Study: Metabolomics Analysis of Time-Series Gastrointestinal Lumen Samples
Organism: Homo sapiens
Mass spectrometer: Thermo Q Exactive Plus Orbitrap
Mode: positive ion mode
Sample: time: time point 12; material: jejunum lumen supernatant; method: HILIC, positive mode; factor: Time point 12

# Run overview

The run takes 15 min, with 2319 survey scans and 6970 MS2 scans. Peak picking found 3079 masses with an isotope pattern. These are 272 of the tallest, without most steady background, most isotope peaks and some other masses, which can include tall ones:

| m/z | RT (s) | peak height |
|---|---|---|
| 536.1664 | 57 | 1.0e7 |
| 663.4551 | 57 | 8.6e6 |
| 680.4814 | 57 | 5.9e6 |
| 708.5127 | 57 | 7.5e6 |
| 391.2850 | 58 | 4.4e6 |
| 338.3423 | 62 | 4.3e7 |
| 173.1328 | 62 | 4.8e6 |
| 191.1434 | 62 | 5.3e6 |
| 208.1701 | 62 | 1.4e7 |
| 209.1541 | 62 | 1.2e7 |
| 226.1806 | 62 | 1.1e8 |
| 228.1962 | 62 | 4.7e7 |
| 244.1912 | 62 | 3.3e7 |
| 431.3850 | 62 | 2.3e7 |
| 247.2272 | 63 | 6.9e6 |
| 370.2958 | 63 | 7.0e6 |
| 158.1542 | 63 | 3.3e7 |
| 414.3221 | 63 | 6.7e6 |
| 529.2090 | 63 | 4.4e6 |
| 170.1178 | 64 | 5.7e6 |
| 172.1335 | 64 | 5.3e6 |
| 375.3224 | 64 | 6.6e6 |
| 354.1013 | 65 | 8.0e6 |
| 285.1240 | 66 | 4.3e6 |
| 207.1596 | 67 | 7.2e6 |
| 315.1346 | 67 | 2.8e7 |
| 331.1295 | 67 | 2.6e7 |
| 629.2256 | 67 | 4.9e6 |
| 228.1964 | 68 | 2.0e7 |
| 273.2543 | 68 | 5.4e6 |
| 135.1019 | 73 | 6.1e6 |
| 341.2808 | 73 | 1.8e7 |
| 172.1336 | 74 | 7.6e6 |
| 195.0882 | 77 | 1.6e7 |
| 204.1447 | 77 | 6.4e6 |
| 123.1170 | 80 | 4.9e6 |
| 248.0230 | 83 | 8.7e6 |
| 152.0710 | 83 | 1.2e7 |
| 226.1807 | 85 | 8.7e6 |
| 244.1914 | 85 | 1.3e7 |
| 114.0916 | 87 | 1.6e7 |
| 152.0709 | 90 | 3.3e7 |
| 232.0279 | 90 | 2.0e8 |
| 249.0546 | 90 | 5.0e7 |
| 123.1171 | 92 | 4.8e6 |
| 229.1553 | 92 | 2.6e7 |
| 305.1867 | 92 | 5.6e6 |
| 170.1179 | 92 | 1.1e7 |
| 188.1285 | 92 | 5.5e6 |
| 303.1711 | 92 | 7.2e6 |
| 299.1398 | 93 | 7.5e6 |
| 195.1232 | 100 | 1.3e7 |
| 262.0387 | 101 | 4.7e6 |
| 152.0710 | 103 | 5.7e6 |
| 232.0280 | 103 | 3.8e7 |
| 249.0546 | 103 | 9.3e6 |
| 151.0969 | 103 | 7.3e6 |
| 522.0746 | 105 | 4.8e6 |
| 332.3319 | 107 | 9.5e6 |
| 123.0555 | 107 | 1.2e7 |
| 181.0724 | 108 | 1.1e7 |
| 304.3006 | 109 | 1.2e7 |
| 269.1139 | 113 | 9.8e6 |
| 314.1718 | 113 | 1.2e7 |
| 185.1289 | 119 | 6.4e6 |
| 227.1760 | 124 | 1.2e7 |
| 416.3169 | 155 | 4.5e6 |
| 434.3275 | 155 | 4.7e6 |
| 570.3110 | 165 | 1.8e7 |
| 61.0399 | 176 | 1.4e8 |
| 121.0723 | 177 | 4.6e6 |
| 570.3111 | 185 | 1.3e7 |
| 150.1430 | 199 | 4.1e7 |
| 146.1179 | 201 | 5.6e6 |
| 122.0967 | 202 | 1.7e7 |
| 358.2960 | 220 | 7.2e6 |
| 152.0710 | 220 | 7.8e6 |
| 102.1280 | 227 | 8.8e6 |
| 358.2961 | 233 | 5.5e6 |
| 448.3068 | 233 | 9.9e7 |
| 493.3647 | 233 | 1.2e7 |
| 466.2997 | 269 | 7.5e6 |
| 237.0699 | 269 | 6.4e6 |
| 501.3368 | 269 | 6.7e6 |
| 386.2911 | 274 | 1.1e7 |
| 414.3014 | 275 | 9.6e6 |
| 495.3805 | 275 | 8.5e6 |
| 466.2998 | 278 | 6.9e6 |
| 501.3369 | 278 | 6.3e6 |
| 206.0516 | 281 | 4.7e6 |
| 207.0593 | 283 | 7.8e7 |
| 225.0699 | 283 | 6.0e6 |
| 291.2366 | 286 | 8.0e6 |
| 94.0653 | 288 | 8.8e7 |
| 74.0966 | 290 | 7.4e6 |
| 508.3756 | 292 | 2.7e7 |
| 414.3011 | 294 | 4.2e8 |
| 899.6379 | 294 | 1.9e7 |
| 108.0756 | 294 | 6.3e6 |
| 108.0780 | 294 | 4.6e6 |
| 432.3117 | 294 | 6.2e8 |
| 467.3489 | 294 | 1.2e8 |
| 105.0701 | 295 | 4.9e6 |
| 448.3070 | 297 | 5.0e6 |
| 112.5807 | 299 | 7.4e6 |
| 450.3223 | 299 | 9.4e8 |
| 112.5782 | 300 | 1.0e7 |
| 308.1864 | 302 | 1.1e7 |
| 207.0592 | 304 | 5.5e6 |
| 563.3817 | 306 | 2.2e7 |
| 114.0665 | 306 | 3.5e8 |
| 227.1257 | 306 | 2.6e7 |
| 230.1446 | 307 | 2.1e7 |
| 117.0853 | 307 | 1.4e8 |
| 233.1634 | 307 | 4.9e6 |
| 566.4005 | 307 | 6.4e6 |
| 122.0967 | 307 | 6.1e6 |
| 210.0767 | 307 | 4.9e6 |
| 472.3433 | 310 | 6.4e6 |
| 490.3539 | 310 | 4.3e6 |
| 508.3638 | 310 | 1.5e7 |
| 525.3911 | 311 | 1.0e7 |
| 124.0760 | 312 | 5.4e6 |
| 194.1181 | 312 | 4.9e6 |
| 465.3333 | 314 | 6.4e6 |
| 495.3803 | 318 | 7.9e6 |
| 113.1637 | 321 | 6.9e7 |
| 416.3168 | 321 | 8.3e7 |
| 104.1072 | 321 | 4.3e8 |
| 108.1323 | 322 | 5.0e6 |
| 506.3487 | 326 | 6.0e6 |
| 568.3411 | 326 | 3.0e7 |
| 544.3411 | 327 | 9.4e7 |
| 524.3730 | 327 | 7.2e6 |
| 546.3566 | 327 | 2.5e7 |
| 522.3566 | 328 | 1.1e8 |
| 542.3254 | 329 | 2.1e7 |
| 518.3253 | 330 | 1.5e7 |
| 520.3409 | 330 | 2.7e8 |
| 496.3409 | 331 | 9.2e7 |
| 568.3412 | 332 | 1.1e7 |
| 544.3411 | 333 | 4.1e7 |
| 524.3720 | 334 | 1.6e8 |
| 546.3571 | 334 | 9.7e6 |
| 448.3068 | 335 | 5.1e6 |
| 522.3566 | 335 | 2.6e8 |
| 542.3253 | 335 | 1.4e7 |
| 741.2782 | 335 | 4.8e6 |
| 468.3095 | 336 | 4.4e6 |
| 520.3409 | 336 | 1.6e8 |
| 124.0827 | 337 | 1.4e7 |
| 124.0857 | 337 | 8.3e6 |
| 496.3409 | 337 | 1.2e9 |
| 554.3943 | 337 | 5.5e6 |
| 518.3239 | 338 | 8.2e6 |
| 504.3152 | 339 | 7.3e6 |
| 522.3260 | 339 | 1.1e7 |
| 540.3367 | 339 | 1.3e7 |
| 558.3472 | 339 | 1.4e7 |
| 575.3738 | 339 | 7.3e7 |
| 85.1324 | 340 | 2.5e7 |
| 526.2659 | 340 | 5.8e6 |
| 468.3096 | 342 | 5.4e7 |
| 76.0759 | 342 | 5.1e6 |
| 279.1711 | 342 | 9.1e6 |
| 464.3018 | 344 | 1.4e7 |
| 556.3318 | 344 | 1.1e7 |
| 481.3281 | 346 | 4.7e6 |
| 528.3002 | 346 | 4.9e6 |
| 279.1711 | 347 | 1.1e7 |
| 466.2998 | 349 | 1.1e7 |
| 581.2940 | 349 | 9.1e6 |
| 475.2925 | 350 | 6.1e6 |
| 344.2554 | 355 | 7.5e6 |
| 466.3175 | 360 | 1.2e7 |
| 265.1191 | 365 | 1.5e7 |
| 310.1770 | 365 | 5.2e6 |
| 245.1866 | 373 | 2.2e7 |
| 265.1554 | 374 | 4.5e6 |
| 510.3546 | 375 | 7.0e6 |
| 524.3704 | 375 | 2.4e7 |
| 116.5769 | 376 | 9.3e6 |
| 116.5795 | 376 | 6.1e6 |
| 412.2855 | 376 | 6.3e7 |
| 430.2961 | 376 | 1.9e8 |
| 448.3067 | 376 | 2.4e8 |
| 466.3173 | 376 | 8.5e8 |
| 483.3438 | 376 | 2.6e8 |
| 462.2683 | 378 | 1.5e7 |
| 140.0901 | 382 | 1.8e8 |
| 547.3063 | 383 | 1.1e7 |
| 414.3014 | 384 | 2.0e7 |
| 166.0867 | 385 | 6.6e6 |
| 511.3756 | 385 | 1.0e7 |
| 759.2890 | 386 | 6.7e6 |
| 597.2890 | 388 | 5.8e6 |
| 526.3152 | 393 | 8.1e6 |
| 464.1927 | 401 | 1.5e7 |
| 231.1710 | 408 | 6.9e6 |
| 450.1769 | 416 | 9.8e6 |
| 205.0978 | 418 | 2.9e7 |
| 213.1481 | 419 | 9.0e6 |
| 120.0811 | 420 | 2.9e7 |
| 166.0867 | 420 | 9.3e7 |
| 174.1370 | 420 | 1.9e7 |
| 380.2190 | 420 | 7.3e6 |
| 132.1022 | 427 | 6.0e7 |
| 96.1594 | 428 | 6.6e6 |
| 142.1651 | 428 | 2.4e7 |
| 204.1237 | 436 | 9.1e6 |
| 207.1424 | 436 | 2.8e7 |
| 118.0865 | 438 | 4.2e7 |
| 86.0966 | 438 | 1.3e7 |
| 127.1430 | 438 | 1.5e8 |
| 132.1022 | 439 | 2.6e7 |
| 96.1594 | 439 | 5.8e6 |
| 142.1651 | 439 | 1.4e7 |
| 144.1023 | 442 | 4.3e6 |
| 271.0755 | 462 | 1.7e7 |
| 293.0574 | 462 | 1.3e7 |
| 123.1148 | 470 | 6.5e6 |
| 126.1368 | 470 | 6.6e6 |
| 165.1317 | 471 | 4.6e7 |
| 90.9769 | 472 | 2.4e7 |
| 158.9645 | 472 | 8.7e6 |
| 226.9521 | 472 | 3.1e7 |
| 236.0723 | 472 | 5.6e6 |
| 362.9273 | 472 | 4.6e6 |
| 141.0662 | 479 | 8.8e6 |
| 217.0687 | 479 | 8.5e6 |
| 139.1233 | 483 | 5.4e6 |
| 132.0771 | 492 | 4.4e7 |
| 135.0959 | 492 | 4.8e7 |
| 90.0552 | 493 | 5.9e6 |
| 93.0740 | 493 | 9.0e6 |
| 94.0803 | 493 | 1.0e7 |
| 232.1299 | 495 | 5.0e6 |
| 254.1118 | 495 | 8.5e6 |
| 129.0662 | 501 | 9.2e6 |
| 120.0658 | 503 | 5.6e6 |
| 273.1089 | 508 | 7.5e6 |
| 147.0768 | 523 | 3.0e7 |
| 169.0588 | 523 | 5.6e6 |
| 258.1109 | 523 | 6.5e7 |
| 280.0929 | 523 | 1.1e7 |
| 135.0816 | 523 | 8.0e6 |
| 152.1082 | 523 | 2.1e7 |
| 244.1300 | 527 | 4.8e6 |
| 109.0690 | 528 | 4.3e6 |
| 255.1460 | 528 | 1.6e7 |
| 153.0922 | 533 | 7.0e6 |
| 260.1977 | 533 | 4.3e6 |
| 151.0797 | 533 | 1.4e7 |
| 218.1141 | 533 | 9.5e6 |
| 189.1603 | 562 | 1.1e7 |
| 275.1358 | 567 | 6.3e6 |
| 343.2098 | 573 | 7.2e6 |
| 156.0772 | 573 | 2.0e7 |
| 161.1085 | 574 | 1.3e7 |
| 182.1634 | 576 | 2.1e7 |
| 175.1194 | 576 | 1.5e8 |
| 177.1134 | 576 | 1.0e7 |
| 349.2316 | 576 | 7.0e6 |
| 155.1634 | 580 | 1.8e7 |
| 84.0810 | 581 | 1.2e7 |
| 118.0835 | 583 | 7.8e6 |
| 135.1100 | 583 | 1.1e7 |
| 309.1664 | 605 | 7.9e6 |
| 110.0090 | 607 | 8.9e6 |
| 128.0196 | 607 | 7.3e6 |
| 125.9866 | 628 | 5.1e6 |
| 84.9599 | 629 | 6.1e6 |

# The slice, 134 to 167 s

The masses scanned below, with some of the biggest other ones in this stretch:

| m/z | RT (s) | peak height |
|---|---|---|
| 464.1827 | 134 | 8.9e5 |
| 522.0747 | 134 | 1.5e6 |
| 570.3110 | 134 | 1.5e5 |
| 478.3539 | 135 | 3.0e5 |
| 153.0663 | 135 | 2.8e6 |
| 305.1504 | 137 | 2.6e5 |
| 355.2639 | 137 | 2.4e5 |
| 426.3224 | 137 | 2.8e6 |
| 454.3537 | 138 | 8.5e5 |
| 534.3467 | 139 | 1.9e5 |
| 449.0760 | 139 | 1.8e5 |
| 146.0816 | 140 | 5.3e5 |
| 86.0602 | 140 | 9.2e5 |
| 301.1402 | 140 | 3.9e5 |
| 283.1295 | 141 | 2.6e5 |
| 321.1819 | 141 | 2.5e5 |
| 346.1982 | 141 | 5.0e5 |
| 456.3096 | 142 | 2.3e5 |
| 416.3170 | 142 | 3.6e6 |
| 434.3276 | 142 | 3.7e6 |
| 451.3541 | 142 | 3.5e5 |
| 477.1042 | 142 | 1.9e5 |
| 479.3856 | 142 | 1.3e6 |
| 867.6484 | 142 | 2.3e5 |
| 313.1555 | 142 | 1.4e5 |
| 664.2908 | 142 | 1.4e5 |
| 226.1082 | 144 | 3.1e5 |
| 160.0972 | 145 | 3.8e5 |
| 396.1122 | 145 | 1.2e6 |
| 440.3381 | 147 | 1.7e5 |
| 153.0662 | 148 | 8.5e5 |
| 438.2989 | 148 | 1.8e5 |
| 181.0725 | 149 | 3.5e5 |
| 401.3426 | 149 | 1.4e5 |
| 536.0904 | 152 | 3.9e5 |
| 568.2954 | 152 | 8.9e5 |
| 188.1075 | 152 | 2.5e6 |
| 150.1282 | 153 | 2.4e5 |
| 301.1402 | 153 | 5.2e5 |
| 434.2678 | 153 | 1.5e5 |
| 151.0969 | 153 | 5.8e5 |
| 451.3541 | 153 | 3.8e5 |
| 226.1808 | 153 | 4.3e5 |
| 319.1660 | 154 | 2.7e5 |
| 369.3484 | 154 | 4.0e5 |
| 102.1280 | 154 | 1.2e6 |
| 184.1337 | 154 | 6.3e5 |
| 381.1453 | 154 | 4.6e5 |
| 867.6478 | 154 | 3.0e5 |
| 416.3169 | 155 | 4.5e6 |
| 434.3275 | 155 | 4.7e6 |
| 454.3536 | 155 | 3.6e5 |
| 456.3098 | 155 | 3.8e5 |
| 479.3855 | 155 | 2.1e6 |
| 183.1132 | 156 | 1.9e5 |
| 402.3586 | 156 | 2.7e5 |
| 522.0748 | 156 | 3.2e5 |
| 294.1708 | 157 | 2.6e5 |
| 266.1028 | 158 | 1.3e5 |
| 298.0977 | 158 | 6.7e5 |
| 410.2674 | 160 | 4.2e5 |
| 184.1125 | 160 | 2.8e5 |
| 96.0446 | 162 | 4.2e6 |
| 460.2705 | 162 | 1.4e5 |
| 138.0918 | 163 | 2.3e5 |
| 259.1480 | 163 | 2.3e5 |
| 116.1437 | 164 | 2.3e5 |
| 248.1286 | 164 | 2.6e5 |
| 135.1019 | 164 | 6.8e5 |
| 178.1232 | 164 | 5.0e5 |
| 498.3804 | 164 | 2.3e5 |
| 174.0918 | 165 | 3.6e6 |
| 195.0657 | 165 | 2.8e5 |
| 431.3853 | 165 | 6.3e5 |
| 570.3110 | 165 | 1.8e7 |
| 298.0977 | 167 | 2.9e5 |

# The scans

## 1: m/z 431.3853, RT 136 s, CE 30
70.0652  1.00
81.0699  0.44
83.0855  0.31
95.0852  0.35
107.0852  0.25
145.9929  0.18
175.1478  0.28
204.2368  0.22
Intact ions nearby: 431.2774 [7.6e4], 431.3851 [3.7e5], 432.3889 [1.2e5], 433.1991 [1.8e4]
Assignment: Fragments with one fitting formula: 83.0855 C6H11+, 81.0699 C6H9+, 70.0652 C4H8N+. Often a marker: 70.0652 (proline immonium); isomers are possible.

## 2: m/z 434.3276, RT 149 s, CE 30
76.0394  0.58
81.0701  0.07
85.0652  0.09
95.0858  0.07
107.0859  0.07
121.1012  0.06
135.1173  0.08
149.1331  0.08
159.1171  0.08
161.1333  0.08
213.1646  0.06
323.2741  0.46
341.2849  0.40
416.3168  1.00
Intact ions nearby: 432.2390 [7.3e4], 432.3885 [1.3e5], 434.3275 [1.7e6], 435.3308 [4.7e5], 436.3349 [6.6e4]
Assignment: Putatively Glycolithocholic acid (C26H43NO4, [M+H]+): C1CC2(C)C(CCC3C2CCC2(C)C(C(C)CCC(=O)NCC(=O)O)CCC32)CC1O. Belongs to Steroids and steroid derivatives.
Fragment ions:
m/z 76.0394 C2H6NO2+
m/z 81.0701 C6H9+
m/z 85.0652 C5H9O+
m/z 95.0858 C7H11+
m/z 107.0859 C8H11+
m/z 121.1012 C9H13+
m/z 135.1173 C10H15+
m/z 149.1331 C11H17+
m/z 159.1171 C12H15+
m/z 161.1333 C12H17+
m/z 213.1646 C16H21+
m/z 323.2741 C24H35+
m/z 341.2849 C24H37O+ (C2H7NO3 lost)
m/z 416.3168 C26H42NO3+ (H2O lost)

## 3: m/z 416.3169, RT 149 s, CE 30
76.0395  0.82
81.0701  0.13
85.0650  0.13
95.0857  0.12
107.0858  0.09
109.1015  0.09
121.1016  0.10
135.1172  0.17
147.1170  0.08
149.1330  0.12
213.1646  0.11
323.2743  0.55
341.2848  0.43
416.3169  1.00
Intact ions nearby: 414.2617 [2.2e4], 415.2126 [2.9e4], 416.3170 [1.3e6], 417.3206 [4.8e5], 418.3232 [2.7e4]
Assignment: Elutes with scan 2, and together they fit one molecule, C26H43NO4, as [M+H]+ there and [M+H-H2O]+ here. That would make the ion C26H42NO3+.
Fragment ions:
m/z 76.0395 C2H6NO2+
m/z 81.0701 C6H9+
m/z 85.0650 C5H9O+
m/z 95.0857 C7H11+
m/z 107.0858 C8H11+
m/z 109.1015 C8H13+
m/z 121.1016 C9H13+
m/z 135.1172 C10H15+
m/z 147.1170 C11H15+
m/z 149.1330 C11H17+
m/z 213.1646 C16H21+
m/z 323.2743 C24H35+ (C2H7NO3 lost)
m/z 341.2848 C24H37O+ (C2H5NO2 lost)
m/z 416.3169 C26H42NO3+ precursor

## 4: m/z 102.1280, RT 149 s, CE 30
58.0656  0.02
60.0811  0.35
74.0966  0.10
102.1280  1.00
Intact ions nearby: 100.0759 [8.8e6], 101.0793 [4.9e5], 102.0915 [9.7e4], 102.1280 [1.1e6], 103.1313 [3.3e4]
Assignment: Ion formula C6H16N+; adduct and structure open. (p = 1.00). Likely class: Organonitrogen compounds.
Fragment ions:
m/z 58.0656 C3H8N+ (C3H8 lost)
m/z 60.0811 C3H10N+ (C3H6 lost)
m/z 74.0966 C4H12N+ (C2H4 lost)
m/z 102.1280 C6H16N+ precursor

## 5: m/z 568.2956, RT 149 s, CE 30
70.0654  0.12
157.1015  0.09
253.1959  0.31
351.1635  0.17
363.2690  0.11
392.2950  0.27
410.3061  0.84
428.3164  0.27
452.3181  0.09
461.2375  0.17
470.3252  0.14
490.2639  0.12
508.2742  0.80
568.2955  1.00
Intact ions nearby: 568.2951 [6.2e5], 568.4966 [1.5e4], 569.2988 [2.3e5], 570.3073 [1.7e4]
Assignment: Likely formula C29H45NO8S ([M+H]+, ion C29H46NO8S+). (p = 0.86). Likely class: Steroids and steroid derivatives.
Fragment ions:
m/z 70.0654 C4H8N+
m/z 157.1015 C12H13+
m/z 253.1959 C19H25+
m/z 351.1635 C19H27O4S+
m/z 363.2690 C26H35O+
m/z 392.2950 C27H38NO+
m/z 410.3061 C27H40NO2+
m/z 428.3164 C27H42NO3+
m/z 461.2375 C26H37O5S+
m/z 490.2639 C27H40NO5S+ (C2H6O3 lost)
m/z 508.2742 C27H42NO6S+ (C2H4O2 lost)
m/z 568.2955 C29H46NO8S+ precursor

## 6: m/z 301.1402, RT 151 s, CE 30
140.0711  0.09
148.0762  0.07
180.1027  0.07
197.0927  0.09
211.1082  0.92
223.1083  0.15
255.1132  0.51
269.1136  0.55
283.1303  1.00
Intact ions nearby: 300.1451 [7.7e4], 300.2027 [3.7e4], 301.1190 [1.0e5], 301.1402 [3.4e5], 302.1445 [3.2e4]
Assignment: Ion formula C13H21N2O6+; adduct and structure open. (p = 0.99).
Fragment ions:
m/z 140.0711 C7H10NO2+
m/z 148.0762 C9H10NO+
m/z 180.1027 C10H14NO2+
m/z 197.0927 C9H13N2O3+
m/z 211.1082 C10H15N2O3+ (C3H6O3 lost)
m/z 223.1083 C11H15N2O3+ (C2H6O3 lost)
m/z 269.1136 C12H17N2O5+ (CH4O lost)
m/z 283.1303 C13H19N2O5+ (H2O lost)

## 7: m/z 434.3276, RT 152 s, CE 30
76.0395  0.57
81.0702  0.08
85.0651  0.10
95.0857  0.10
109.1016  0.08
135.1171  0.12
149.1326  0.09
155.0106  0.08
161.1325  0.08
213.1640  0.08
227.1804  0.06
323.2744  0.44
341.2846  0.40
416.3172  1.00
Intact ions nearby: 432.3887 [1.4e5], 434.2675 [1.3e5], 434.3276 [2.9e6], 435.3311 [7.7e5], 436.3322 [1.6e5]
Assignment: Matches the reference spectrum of Glycolithocholic acid. Formula C26H43NO4, ion [M+H]+, structure CC(CCC(=O)NCC(=O)O)C1CCC2C3CCC4CC(O)CCC4(C)C3CCC12C. Belongs to Lipids and lipid-like molecules > Steroids and steroid derivatives.
Fragment ions:
m/z 76.0395 C2H6NO2+
m/z 81.0702 C6H9+
m/z 85.0651 C5H9O+
m/z 95.0857 C7H11+
m/z 109.1016 C8H13+
m/z 135.1171 C10H15+
m/z 149.1326 C11H17+
m/z 161.1325 C12H17+
m/z 213.1640 C16H21+
m/z 227.1804 C17H23+
m/z 323.2744 C24H35+
m/z 341.2846 C24H37O+ (C2H7NO3 lost)
m/z 416.3172 C26H42NO3+ (H2O lost)

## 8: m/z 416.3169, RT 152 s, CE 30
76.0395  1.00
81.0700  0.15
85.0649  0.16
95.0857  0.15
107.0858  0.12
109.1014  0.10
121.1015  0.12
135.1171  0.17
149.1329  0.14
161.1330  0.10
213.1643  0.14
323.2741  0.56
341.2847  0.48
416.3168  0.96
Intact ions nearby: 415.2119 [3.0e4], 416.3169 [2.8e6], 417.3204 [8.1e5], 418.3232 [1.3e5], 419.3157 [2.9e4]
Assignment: Comes out with scan 2, and together they fit one molecule, C26H43NO4, as [M+H]+ there and [M+H-H2O]+ here. So this ion is probably C26H42NO3+.
Fragment ions:
m/z 76.0395 C2H6NO2+
m/z 81.0700 C6H9+
m/z 85.0649 C5H9O+
m/z 95.0857 C7H11+
m/z 107.0858 C8H11+
m/z 109.1014 C8H13+
m/z 121.1015 C9H13+
m/z 135.1171 C10H15+
m/z 149.1329 C11H17+
m/z 161.1330 C12H17+
m/z 213.1643 C16H21+
m/z 323.2741 C24H35+ (C2H7NO3 lost)
m/z 341.2847 C24H37O+ (C2H5NO2 lost)
m/z 416.3168 C26H42NO3+ precursor

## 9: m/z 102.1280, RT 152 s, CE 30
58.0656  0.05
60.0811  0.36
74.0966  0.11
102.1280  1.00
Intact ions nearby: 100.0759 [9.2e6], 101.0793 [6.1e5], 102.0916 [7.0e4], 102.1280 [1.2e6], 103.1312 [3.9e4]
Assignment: Ion formula C6H16N+; adduct and structure open. (p = 1.00). Likely class: Organonitrogen compounds.
Fragment ions:
m/z 58.0656 C3H8N+ (C3H8 lost)
m/z 60.0811 C3H10N+ (C3H6 lost)
m/z 74.0966 C4H12N+ (C2H4 lost)
m/z 102.1280 C6H16N+ precursor

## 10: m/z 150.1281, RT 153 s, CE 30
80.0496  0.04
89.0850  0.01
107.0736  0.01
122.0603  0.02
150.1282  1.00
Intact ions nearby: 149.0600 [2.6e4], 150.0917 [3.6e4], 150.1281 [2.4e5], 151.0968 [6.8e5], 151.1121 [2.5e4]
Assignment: Ion formula C10H16N+; adduct and structure open. (p = 1.00). Likely class: Pyridines and derivatives.
Possible structures for C10H16N [M]+ (probability):
1-pentylpyridin-1-ium, CCCCC[n+]1ccccc1: 0.16
1-(3-methylbutyl)pyridin-1-ium, CC(C)CC[n+]1ccccc1: 0.10
none of these: 0.74
Fragment ions:
m/z 80.0496 C5H6N+ (C5H10 lost)
m/z 107.0736 C7H9N+•
m/z 150.1282 C10H16N+ precursor

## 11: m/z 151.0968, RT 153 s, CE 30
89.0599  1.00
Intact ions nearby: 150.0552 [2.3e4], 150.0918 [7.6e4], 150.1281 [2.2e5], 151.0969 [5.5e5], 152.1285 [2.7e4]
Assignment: Likely formula C6H14O4 ([M+H]+, ion C6H15O4+). (p = 0.90).
Possible structures for C6H14O4 [M+H]+ (probability):
Triethylene glycol, OCCOCCOCCO: 0.41
none of these: 0.59
Fragment ions:
m/z 89.0599 C4H9O2+ (C2H6O2 lost)

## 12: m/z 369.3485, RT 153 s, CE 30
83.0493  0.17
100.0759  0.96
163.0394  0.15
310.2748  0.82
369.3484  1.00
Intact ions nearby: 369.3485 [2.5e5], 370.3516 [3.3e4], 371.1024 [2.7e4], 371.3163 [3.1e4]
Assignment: Ion formula C22H45N2O2+; adduct and structure open. (p = 0.98).
Fragment ions:
m/z 83.0493 C5H7O+
m/z 100.0759 C5H10NO+
m/z 310.2748 C19H36NO2+ (C3H9N lost)
m/z 369.3484 C22H45N2O2+ precursor

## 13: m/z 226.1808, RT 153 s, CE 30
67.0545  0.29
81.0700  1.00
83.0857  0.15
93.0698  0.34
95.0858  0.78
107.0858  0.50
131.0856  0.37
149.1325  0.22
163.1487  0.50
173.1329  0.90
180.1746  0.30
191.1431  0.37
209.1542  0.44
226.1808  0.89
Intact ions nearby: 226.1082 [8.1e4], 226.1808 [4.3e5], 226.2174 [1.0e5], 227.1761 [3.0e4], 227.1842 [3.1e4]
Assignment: Ion formula C13H24NO2+; adduct and structure open. (p = 1.00).
Fragment ions:
m/z 67.0545 C5H7+
m/z 81.0700 C6H9+
m/z 83.0857 C6H11+
m/z 93.0698 C7H9+
m/z 95.0858 C7H11+
m/z 107.0858 C8H11+
m/z 131.0856 C10H11+
m/z 149.1325 C11H17+ (C2H7NO2 lost)
m/z 163.1487 C12H19+ (CH5NO2 lost)
m/z 173.1329 C13H17+ (2 H2O + NH3 lost)
m/z 180.1746 C12H22N+ (CH2O2 lost)
m/z 191.1431 C13H19O+ (H2O + NH3 lost)
m/z 209.1542 C13H21O2+ (NH3 lost)
m/z 226.1808 C13H24NO2+ precursor

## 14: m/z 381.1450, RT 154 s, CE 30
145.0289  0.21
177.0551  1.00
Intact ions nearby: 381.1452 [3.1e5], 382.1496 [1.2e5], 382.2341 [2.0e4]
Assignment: Best ion formula, uncertain: C21H21N2O5+. (p = 0.59).
Possible structures for C21H20N2O5 [M+H]+ (probability):
COc1cc(C=CC(=O)NC(Cc2c[nH]c3ccccc23)C(=O)O)ccc1O: 0.24
none of these: 0.76
Fragment ions:
m/z 145.0289 C9H5O2+
m/z 177.0551 C10H9O3+

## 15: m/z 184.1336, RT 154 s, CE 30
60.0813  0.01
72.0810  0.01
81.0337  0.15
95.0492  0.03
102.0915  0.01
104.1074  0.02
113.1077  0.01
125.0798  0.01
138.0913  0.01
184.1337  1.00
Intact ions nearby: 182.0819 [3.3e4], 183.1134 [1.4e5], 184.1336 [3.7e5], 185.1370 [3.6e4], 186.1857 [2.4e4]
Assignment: Ion formula C10H18NO2+; adduct and structure open. (p = 1.00).
Fragment ions:
m/z 60.0813 C3H10N+
m/z 72.0810 C4H10N+
m/z 81.0337 C5H5O+
m/z 95.0492 C6H7O+ (C4H11NO lost)
m/z 102.0915 C5H12NO+ (C5H6O lost)
m/z 104.1074 C5H14NO+ (C5H4O lost)
m/z 138.0913 C8H12NO+ (C2H6O lost)
m/z 184.1337 C10H18NO2+ precursor

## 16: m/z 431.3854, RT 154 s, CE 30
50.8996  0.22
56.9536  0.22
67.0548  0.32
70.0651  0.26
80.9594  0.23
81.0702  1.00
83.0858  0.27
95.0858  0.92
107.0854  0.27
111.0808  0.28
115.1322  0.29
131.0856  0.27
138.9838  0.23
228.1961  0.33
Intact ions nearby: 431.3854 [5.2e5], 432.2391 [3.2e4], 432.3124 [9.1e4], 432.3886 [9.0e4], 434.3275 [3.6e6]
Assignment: The ion is best explained as C24H51N2O4+.
Fragment ions:
m/z 67.0548 C5H7+
m/z 70.0651 C4H8N+
m/z 81.0702 C6H9+
m/z 83.0858 C6H11+
m/z 95.0858 C7H11+
m/z 107.0854 C8H11+
m/z 111.0808 C7H11O+
m/z 131.0856 C10H11+
m/z 228.1961 C13H26NO2+

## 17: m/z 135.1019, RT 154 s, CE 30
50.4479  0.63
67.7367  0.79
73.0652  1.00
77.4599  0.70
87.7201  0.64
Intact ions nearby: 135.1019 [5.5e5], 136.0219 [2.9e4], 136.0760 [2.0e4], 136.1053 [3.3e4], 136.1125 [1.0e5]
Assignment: Ion formula C6H15O3+; adduct and structure open. A better scan would help confirm this. Much of the strong signal is not assigned to this ion.

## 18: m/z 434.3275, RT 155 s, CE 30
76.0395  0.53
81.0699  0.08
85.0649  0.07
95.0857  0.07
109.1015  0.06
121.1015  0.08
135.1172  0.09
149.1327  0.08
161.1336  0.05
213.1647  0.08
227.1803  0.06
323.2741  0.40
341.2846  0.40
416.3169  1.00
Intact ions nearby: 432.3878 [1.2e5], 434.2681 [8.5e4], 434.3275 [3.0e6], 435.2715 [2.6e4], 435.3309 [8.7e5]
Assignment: [M+H]+ of Glycolithocholic acid (C26H43NO4); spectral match. OC(=O)CNC(=O)CCC(C)C1CCC2C3CCC4CC(O)CCC4(C)C3CCC12C. Belongs to Steroids and steroid derivatives.
Fragment ions:
m/z 76.0395 C2H6NO2+
m/z 81.0699 C6H9+
m/z 85.0649 C5H9O+
m/z 95.0857 C7H11+
m/z 109.1015 C8H13+
m/z 121.1015 C9H13+
m/z 135.1172 C10H15+
m/z 149.1327 C11H17+
m/z 161.1336 C12H17+
m/z 213.1647 C16H21+
m/z 227.1803 C17H23+
m/z 323.2741 C24H35+
m/z 341.2846 C24H37O+ (C2H7NO3 lost)
m/z 416.3169 C26H42NO3+ (H2O lost)

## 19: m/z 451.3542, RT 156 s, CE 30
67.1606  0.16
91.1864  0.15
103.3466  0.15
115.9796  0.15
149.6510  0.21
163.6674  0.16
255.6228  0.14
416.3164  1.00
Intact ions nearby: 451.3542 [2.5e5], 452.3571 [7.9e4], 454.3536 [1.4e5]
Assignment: Ion formula C26H47N2O4+; adduct and structure open. A better scan would help confirm this. Much of the strong signal is not assigned to this ion.

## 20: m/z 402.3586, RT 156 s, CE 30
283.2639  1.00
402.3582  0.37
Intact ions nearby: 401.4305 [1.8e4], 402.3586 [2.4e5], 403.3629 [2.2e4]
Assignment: Best ion formula, uncertain: C23H48NO4+. (p = 0.75).
Fragment ions:
m/z 283.2639 C18H35O2+
m/z 402.3582 C23H48NO4+ precursor

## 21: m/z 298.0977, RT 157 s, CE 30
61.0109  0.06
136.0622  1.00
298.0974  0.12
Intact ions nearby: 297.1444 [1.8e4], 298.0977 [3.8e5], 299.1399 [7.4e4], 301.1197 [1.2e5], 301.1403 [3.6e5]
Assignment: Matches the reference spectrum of 5'-methylthioadenosine. Formula C11H15N5O3S, ion [M+H]+, structure CSCC1OC(n2cnc3c(N)ncnc32)C(O)C1O. Compound class: Nucleosides, nucleotides, and analogues > 5-deoxyribonucleosides.
Fragment ions:
m/z 61.0109 C2H5S+
m/z 136.0622 C5H6N5+ protonated adenine
m/z 298.0974 C11H16N5O3S+ precursor

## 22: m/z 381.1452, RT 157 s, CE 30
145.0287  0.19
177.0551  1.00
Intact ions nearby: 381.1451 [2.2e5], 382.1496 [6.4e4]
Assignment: Tentatively COc1cc(C=CC(=O)NC(Cc2c[nH]c3ccccc23)C(=O)O)ccc1O (C21H20N2O5, [M+H]+). (p = 0.50).
Possible structures for C21H20N2O5 [M+H]+ (probability):
COc1cc(C=CC(=O)NC(Cc2c[nH]c3ccccc23)C(=O)O)ccc1O: 0.50
COc1cc(C=CC(=O)OC(=O)C(N)Cc2c[nH]c3ccccc23)ccc1O (in silico): 0.04
none of these: 0.46
Fragment ions:
m/z 145.0287 C9H5O2+
m/z 177.0551 C10H9O3+

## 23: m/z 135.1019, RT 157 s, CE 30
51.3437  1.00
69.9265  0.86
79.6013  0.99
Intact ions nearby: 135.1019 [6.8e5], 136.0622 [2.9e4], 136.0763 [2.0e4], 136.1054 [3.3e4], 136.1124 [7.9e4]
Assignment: Ion formula C6H15O3+; adduct and structure open. A better scan would help confirm this. Much of the strong signal is not assigned to this ion.

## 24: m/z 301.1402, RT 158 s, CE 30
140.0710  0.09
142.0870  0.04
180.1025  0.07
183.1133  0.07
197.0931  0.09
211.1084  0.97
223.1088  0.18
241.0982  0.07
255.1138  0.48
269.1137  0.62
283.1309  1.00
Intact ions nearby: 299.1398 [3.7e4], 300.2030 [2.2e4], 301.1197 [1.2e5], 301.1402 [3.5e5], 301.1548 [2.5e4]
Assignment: Likely formula C13H20N2O6 ([M+H]+, ion C13H21N2O6+). (p = 0.93).
Fragment ions:
m/z 140.0710 C7H10NO2+
m/z 142.0870 C7H12NO2+
m/z 180.1025 C10H14NO2+
m/z 183.1133 C9H15N2O2+
m/z 197.0931 C9H13N2O3+
m/z 211.1084 C10H15N2O3+ (C3H6O3 lost)
m/z 223.1088 C11H15N2O3+ (C2H6O3 lost)
m/z 269.1137 C12H17N2O5+ (CH4O lost)

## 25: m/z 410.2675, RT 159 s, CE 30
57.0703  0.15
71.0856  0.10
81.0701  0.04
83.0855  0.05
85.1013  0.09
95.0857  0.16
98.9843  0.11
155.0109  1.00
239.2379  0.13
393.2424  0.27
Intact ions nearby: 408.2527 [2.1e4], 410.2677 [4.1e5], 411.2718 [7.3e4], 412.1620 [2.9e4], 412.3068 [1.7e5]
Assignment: [M+NH4]+ of C19H37O6P; probably CPA(16:0/0:0), CCCCCCCCCCCCCCCC(=O)OCC1COP(=O)(O)O1 or a near isomer. (p = 0.70). Likely class: Glycerophospholipids.
Fragment ions:
m/z 57.0703 C4H9+
m/z 71.0856 C5H11+
m/z 81.0701 C6H9+
m/z 83.0855 C6H11+
m/z 85.1013 C6H13+
m/z 95.0857 C7H11+
m/z 98.9843 H4O4P+
m/z 155.0109 C3H8O5P+
m/z 239.2379 C16H31O+

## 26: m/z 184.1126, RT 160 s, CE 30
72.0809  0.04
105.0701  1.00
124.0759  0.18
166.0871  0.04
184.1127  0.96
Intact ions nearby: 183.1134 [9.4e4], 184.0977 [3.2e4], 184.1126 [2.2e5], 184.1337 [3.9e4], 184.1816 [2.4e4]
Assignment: Likely formula C13H14N ([M]+, ion C13H14N+). (p = 0.97).
Possible structures for C13H14N [M]+ (probability):
1-[(3-methylphenyl)methyl]pyridin-1-ium, Cc1cccc(C[n+]2ccccc2)c1: 0.18
1-(2-phenylethyl)pyridin-1-ium, c1ccc(CC[n+]2ccccc2)cc1: 0.14
1-[(2-methylphenyl)methyl]pyridin-1-ium, Cc1ccccc1C[n+]1ccccc1: 0.08
none of these: 0.60
Fragment ions:
m/z 105.0701 C8H9+ (C5H5N lost)
m/z 184.1127 C13H14N+ precursor

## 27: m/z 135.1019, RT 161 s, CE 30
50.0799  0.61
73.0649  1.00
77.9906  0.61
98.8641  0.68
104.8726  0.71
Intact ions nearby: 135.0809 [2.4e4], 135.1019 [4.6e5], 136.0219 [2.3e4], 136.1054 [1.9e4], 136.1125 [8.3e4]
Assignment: Likely formula C6H14O3 ([M+H]+, ion C6H15O3+). Much of the strong signal is not assigned to this ion.

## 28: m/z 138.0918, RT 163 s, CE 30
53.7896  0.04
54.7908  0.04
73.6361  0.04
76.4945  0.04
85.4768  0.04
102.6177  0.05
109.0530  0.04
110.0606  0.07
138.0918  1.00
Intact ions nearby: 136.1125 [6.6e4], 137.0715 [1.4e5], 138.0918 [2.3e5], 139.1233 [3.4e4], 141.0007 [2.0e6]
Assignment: Likely formula C8H11NO ([M+H]+, ion C8H12NO+).

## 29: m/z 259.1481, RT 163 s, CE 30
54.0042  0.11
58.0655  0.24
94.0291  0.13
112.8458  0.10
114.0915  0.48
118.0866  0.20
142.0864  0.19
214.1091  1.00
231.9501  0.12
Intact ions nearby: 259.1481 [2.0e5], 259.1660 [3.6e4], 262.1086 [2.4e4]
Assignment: Fragments with one fitting formula: 142.0864 C7H12NO2+, 118.0866 C5H12NO2+, 114.0915 C6H12NO+, 58.0655 C3H8N+.

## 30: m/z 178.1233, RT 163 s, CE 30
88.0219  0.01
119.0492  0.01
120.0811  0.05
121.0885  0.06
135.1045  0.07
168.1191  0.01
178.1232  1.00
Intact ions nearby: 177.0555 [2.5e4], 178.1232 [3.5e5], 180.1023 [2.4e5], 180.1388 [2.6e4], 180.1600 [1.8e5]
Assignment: Ion formula C11H16NO+; adduct and structure open. (p = 1.00).
Possible structures (probability):
dimethyl-(2-oxopropyl)-phenylazanium, CC(=O)C[N+](C)(C)c1ccccc1 as [M]+: 0.36
(4-acetylphenyl)-trimethylazanium, CC(=O)c1ccc([N+](C)(C)C)cc1 as [M]+: 0.15
(3-acetylphenyl)-trimethylazanium, CC(=O)c1cccc([N+](C)(C)C)c1 as [M]+: 0.05
CC(=O)c1c(C)c(C)n2c1CCC2 as [M+H]+: 0.03
none of these: 0.41
Fragment ions:
m/z 119.0492 C8H7O+ (C3H9N lost)
m/z 120.0811 C8H10N+ (C3H6O lost)
m/z 121.0885 C8H11N+•
m/z 135.1045 C9H13N+•
m/z 178.1232 C11H16NO+ precursor

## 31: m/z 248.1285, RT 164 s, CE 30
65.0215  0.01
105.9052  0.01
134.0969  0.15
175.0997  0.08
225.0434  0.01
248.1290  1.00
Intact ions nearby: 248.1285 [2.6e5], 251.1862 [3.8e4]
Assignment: Likely formula C14H17NO3 ([M+H]+, ion C14H18NO3+). (p = 0.86).
Fragment ions:
m/z 134.0969 C9H12N+
m/z 175.0997 C11H13NO+•
m/z 248.1290 C14H18NO3+ precursor

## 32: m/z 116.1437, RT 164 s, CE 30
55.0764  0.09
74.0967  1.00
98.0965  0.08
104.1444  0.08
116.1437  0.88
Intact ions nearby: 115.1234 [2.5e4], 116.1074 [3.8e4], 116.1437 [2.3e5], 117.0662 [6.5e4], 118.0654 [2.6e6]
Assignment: Likely formula C7H17N ([M+H]+, ion C7H18N+). (p = 0.76). Likely class: Organonitrogen compounds.
Possible structures for C7H17N [M+H]+ (probability):
CCCN(CC)CC: 0.24
N-methyl-N-propan-2-ylpropan-2-amine, CC(C)N(C)C(C)C: 0.05
N-methyl-N-propan-2-ylpropan-1-amine, CCCN(C)C(C)C: 0.04
none of these: 0.67
Fragment ions:
m/z 74.0967 C4H12N+ (C3H6 lost)
m/z 116.1437 C7H18N+ precursor

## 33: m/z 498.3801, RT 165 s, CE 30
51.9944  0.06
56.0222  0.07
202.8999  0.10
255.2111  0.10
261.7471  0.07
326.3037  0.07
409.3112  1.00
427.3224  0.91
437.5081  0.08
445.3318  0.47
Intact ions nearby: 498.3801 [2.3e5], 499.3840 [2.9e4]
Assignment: Ion formula C28H52NO6+; adduct and structure open. (p = 0.96). Likely class: Steroids and steroid derivatives.
Fragment ions:
m/z 255.2111 C19H27+
m/z 409.3112 C28H41O2+
m/z 427.3224 C28H43O3+
m/z 445.3318 C28H45O4+ (2 H2O + NH3 lost)

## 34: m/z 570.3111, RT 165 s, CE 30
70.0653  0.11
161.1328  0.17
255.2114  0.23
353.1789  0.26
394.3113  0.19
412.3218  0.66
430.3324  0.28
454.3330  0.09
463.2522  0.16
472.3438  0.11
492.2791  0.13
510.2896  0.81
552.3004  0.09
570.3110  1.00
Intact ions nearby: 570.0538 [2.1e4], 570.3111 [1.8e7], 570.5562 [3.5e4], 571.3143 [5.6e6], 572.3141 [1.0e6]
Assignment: Likely formula C29H47NO8S ([M+H]+, ion C29H48NO8S+). (p = 0.96). Likely class: Steroids and steroid derivatives.
Fragment ions:
m/z 70.0653 C4H8N+
m/z 161.1328 C12H17+
m/z 255.2114 C19H27+
m/z 353.1789 C19H29O4S+
m/z 394.3113 C27H40NO+
m/z 412.3218 C27H42NO2+
m/z 430.3324 C27H44NO3+
m/z 463.2522 C26H39O5S+
m/z 472.3438 C29H46NO4+ (H2O4S lost)
m/z 492.2791 C27H42NO5S+ (C2H6O3 lost)
m/z 510.2896 C27H44NO6S+ (C2H4O2 lost)
m/z 552.3004 C29H46NO7S+ (H2O lost)
m/z 570.3110 C29H48NO8S+ precursor

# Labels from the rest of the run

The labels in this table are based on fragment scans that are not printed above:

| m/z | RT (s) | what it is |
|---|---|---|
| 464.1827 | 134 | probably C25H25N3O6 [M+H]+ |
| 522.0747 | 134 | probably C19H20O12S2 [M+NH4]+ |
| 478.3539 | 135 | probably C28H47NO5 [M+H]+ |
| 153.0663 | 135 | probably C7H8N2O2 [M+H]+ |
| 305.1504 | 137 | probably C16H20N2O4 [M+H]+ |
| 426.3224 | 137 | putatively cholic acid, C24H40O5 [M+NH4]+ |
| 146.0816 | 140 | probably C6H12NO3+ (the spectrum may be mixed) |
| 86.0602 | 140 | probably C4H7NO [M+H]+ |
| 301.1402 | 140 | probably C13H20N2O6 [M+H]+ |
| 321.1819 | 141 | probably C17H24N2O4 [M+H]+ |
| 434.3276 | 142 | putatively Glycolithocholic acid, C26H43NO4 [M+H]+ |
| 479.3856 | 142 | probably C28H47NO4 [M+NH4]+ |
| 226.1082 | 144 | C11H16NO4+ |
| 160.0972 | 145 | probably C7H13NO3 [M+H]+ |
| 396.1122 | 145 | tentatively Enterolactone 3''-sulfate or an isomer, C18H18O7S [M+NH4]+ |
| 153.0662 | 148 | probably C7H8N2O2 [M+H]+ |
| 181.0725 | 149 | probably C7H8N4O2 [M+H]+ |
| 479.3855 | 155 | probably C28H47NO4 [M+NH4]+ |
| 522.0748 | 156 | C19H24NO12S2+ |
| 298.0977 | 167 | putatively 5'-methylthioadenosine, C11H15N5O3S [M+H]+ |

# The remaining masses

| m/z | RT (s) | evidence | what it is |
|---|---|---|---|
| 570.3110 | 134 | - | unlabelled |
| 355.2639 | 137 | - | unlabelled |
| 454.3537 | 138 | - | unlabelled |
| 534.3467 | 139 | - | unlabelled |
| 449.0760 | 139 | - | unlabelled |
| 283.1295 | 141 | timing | probably [M+H-H2O]+ of the molecule that gives 301.1402 (C13H20N2O6) |
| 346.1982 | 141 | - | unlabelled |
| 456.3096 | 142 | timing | probably [M+Na]+ of the molecule that gives 434.3276 (putatively Glycolithocholic acid) |
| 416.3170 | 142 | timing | probably [M+H-H2O]+ of the molecule that gives 434.3276 (putatively Glycolithocholic acid) |
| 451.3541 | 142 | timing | probably [M+NH4]+ of the molecule that gives 434.3276 (putatively Glycolithocholic acid) |
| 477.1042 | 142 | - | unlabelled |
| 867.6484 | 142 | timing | probably [2M+H]+ of the molecule that gives 434.3276 (putatively Glycolithocholic acid) |
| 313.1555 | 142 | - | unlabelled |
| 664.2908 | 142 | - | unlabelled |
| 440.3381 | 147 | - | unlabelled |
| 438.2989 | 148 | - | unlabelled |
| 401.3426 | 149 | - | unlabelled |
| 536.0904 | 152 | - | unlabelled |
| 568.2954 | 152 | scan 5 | probably C29H45NO8S [M+H]+ |
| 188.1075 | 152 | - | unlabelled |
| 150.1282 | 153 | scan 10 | C10H16N+ |
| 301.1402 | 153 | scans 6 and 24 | probably C13H20N2O6 [M+H]+ |
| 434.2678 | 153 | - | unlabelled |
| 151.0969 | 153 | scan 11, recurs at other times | probably C6H14O4 [M+H]+ (perhaps background, or a peak's tail) |
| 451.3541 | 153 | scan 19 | probably C26H47N2O4+ (the spectrum may be mixed) |
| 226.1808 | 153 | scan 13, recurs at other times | C13H24NO2+ (perhaps background, or a peak's tail) |
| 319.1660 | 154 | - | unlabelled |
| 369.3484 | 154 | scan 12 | C22H45N2O2+ |
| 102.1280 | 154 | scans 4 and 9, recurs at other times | C6H16N+ (perhaps background, or a peak's tail) |
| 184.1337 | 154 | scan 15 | C10H18NO2+ |
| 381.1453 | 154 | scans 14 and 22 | tentatively COc1cc(C=CC(=O)NC(Cc2c[nH]c3ccccc23)C(=O)O)ccc1O, C21H20N2O5 [M+H]+ |
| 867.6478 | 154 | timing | probably [2M+H]+ of the molecule that gives 434.3275 (putatively Glycolithocholic acid) |
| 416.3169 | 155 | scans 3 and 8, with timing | probably [M+H-H2O]+ of the molecule that gives 434.3275 (putatively Glycolithocholic acid) |
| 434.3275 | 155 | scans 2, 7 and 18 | putatively Glycolithocholic acid, C26H43NO4 [M+H]+ |
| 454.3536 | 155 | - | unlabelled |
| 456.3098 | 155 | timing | probably [M+Na]+ of the molecule that gives 434.3275 (putatively Glycolithocholic acid) |
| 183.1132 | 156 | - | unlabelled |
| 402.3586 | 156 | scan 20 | tentatively C23H48NO4+ |
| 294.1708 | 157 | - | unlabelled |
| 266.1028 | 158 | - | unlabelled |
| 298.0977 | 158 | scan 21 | putatively 5'-methylthioadenosine, C11H15N5O3S [M+H]+ |
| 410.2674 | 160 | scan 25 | likely CPA(16:0/0:0) or an isomer, C19H37O6P [M+NH4]+ |
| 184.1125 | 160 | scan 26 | probably C13H14N [M]+ |
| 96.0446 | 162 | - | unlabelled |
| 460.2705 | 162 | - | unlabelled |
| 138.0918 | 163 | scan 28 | probably C8H11NO [M+H]+ |
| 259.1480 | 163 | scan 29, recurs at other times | unlabelled (perhaps background, or a peak's tail) |
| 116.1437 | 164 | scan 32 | probably C7H17N [M+H]+ |
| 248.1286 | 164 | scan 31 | probably C14H17NO3 [M+H]+ |
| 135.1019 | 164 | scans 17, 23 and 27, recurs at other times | probably C6H14O3 [M+H]+ (the spectrum may be mixed) (perhaps background, or a peak's tail) |
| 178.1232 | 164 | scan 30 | C11H16NO+ |
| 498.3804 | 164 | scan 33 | C28H52NO6+ |
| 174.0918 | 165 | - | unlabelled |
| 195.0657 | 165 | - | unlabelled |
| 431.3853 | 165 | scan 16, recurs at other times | C24H51N2O4+ (perhaps background, or a peak's tail) |
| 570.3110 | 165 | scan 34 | probably C29H47NO8S [M+H]+ |

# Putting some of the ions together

- At 140 s, 2 masses probably come from one molecule, C13H20N2O6: 301.1402 [M+H]+ and 283.1295 [M+H-H2O]+.
- At 142 s, 5 masses probably come from one molecule, putatively Glycolithocholic acid (C26H43NO4): 434.3276 [M+H]+, 456.3096 [M+Na]+, 451.3541 [M+NH4]+, 416.3170 [M+H-H2O]+ and 867.6484 [2M+H]+.
- At 155 s, 4 masses probably come from one molecule, putatively Glycolithocholic acid (C26H43NO4): 434.3275 [M+H]+, 456.3098 [M+Na]+, 416.3169 [M+H-H2O]+ and 867.6478 [2M+H]+.